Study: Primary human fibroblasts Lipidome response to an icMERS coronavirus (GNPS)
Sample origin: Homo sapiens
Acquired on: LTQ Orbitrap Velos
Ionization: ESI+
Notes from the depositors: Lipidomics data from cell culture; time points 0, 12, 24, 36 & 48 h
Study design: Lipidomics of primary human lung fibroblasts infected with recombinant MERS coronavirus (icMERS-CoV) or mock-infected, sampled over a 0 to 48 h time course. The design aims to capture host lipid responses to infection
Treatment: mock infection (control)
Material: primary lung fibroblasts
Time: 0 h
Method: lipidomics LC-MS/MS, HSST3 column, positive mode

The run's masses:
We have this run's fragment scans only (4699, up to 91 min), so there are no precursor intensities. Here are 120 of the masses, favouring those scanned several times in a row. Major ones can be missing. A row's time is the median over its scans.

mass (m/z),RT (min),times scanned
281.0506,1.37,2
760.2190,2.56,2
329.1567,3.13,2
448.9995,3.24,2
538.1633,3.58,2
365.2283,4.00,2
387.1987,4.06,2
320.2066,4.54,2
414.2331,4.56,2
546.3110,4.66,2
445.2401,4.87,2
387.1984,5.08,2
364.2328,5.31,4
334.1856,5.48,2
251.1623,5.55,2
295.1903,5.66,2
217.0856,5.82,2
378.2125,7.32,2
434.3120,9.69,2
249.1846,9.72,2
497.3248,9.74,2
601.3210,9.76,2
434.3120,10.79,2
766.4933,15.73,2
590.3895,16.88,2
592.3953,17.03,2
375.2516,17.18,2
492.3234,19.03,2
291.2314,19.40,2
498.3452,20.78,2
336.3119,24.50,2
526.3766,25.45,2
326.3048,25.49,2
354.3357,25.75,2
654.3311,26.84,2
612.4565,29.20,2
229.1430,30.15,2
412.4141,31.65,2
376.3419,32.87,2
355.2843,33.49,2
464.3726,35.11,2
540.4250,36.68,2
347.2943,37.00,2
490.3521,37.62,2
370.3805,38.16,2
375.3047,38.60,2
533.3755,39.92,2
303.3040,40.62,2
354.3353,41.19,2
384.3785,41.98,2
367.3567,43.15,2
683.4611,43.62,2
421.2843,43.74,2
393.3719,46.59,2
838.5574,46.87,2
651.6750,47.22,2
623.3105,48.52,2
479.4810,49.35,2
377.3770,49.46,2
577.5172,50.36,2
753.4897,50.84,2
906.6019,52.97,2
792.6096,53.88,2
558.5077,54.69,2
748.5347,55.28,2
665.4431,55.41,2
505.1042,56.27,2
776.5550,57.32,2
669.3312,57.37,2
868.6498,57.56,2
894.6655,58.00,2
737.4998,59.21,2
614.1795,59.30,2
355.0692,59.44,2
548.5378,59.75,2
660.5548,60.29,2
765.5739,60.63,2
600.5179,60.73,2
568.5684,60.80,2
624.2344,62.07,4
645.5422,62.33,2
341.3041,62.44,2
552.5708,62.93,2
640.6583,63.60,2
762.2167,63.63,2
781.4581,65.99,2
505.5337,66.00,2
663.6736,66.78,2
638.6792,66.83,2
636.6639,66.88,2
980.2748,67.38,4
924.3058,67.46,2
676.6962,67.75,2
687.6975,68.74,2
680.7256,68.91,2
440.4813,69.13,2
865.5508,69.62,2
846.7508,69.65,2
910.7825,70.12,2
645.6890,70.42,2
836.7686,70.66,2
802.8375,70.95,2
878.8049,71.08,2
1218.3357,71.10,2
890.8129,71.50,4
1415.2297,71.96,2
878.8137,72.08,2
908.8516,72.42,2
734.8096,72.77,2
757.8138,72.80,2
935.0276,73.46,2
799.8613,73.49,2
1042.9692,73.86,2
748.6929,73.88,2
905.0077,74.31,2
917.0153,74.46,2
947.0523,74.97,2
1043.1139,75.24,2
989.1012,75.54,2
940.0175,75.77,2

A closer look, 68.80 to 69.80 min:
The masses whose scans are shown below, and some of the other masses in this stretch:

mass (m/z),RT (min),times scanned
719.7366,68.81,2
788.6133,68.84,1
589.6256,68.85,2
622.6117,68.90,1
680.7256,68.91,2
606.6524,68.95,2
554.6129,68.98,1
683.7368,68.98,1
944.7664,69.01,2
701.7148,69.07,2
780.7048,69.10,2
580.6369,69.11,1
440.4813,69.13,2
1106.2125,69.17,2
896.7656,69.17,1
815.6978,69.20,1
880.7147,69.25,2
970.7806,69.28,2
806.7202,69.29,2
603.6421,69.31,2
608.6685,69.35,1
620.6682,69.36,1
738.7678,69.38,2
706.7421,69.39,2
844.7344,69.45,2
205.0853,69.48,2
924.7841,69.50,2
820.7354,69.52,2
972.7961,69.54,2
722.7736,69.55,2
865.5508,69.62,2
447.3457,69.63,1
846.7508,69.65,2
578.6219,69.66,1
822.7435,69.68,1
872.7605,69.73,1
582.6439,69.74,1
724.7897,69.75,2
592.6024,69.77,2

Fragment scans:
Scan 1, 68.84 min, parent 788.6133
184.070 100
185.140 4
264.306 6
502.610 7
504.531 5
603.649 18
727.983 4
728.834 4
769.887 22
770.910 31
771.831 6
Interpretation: Ion formula C44H87NO8P+; adduct and structure open.

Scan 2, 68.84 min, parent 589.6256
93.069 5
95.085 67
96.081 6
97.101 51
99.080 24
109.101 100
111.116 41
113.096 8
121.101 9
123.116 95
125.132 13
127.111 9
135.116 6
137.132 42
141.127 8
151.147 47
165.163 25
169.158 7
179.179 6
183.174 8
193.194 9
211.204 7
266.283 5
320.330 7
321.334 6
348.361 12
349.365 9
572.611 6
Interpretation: Tentative composition C41H81O+. (p = 0.52)

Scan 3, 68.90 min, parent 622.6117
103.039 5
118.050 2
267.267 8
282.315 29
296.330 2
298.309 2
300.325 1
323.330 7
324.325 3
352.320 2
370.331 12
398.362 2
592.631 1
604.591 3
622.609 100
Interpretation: Candidate ion formulas, none certain: C40H80NO3+ 0.51. The first would be C40H79NO3 as [M+H]+. Fragments with one fitting formula: 118.050 C4H8NO3+, 103.039 C4H7O3+.

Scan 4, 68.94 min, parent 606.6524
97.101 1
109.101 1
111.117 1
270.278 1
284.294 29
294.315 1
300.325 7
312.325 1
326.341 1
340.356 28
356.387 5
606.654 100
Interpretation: Peaks explained: 356.387 C23H50NO+, 340.356 C22H46NO+, 312.325 C20H42NO+, 300.325 C19H42NO+, 284.294 C18H38NO+, 97.101 C7H13+. Tentative composition C41H84NO+. (p = 0.67).
Possible structures for C41H83NO [M+H]+ (probability):
  0.07 CCCCCCCCCCCCCCCCCCCCCC(=O)NCCCCCCCCCCCCCCCCCCC (in silico)
  0.05 CCCCCCCCCCCCCCCCCCCCCCCNC(=O)CCCCCCCCCCCCCCCCC (in silico)
  0.88 not listed

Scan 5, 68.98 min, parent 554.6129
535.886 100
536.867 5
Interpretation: Reads as inorganic or metal-containing ion. (p = 0.80)

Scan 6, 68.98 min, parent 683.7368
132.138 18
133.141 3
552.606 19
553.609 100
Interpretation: Reads as inorganic or metal-containing ion. This scan alone may not settle the call. (p = 0.72)

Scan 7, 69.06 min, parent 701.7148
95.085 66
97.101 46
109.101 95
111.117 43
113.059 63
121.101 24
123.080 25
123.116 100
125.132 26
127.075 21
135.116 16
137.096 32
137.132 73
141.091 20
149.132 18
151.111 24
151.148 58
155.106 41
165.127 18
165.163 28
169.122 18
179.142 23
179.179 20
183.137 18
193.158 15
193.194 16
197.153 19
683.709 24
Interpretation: Candidate ion formulas, none certain: C48H93O2+ 0.77. Fragments with one fitting formula: 151.148 C11H19+, 137.132 C10H17+, 123.116 C9H15+, 109.101 C8H13+, 95.085 C7H11+.

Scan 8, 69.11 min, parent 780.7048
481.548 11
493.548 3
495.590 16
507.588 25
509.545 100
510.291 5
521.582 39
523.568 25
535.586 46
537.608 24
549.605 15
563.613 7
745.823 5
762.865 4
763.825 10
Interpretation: Ion formula C48H94NO6+; adduct and structure open. This scan alone may not settle the call.

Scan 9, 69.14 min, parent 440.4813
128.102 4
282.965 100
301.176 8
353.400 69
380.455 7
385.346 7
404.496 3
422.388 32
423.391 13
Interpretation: Ion formula C29H62NO+; adduct and structure open. This scan alone may not settle the call. Some main peaks are unassigned, so the spectrum may be mixed.

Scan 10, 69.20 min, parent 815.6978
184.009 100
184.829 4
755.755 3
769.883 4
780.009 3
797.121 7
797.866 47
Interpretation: Ion formula C47H96N2O6P+; adduct and structure open. This scan alone may not settle the call. Some main peaks are unassigned, so the spectrum may be mixed.

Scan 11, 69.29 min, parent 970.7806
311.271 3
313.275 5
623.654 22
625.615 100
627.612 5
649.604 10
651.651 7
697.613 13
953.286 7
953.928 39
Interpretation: Tentative composition C63H104NO6+. This scan alone may not settle the call. (p = 0.70)

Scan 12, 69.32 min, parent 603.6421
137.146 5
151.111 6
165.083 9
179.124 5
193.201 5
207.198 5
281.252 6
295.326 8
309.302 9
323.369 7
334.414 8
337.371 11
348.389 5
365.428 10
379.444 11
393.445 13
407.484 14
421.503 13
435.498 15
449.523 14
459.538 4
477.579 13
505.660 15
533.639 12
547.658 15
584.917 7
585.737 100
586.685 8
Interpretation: Tentative composition C42H83O+. This scan alone may not settle the call.

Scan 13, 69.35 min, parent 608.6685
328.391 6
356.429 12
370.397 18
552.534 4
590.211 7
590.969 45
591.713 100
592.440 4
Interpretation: Reads as inorganic or metal-containing ion. This scan alone may not settle the call. (p = 0.78)

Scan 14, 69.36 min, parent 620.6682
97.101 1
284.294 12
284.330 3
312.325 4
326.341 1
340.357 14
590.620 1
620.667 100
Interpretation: Tentative composition C42H86NO+. (p = 0.67)

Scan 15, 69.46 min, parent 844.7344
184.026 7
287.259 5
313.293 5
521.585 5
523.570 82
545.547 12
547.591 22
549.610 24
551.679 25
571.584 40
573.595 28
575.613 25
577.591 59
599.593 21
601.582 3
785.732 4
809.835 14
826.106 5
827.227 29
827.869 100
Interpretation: Tentative composition C53H98NO6+.

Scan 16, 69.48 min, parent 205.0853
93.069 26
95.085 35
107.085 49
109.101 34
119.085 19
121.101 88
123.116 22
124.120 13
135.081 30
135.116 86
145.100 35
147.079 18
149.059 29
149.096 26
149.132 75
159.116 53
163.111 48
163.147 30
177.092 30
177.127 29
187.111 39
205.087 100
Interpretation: Tentative composition C12H13O3+. This spectrum alone may not be enough to confirm it.

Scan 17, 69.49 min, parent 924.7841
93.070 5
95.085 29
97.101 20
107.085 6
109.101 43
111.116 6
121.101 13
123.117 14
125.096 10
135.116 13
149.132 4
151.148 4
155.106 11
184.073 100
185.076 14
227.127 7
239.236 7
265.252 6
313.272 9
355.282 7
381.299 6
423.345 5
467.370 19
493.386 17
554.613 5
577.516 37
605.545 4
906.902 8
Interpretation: Fragments with one fitting formula: 135.116 C10H15+, 123.117 C9H15+, 109.101 C8H13+, 97.101 C7H13+, 95.085 C7H11+.

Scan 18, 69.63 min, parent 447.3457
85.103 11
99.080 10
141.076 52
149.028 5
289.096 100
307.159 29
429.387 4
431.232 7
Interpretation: Tentative composition C28H47O4+. This scan alone may not settle the call. Some main peaks are unassigned, so the spectrum may be mixed.

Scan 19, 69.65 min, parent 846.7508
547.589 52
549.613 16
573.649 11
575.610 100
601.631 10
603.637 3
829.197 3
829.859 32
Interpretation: Ion formula C53H100NO6+; adduct and structure open. This scan alone may not settle the call.

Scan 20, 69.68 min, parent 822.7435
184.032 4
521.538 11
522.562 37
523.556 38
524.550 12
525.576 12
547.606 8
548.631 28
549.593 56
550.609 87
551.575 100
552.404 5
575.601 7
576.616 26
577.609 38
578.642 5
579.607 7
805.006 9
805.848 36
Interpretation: Tentative composition C51H98NO6+. The selected precursor is its M+2 isotope peak.

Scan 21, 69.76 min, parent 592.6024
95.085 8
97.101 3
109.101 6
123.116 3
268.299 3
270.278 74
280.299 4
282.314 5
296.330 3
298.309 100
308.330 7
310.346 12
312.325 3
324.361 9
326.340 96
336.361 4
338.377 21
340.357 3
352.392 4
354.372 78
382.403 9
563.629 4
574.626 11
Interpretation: Peaks explained: 354.372 C23H48NO+, 326.340 C21H44NO+, 298.309 C19H40NO+, 270.278 C17H36NO+. Tentative composition C39H78NO2+. (p = 0.90)

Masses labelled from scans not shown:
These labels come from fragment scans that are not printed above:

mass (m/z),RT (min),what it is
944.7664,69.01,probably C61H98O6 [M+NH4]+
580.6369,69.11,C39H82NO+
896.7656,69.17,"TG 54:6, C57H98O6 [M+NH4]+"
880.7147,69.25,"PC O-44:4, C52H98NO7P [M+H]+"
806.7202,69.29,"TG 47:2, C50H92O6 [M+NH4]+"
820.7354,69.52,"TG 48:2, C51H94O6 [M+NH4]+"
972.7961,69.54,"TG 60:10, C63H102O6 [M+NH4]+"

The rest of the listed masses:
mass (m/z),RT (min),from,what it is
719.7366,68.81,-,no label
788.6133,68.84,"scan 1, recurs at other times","probably C44H87NO8P+ (perhaps background, or a peak's tail)"
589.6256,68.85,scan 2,tentatively C41H81O+
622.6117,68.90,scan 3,no label
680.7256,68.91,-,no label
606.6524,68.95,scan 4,tentatively C41H84NO+
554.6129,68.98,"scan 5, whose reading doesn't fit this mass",no label
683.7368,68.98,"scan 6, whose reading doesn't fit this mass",no label
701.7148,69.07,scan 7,no label
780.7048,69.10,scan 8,probably C48H94NO6+
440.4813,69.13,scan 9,probably C29H62NO+ (the spectrum may be mixed)
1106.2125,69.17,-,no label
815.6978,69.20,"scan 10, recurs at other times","probably C47H96N2O6P+ (the spectrum may be mixed) (perhaps background, or a peak's tail)"
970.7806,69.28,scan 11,tentatively C63H104NO6+
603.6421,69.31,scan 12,tentatively C42H83O+
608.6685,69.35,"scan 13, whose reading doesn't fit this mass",no label
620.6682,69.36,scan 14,tentatively C42H86NO+
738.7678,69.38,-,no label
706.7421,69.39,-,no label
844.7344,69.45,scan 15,tentatively C53H98NO6+
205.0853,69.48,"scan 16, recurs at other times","tentatively C12H13O3+ (perhaps background, or a peak's tail)"
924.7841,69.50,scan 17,no label
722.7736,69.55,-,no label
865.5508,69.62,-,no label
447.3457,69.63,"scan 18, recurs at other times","tentatively C28H47O4+ (the spectrum may be mixed) (perhaps background, or a peak's tail)"
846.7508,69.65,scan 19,probably C53H100NO6+
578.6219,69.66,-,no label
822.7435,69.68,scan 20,perhaps an isotope peak of C51H98NO6+
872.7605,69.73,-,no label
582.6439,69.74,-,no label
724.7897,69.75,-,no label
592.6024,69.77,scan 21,tentatively C39H78NO2+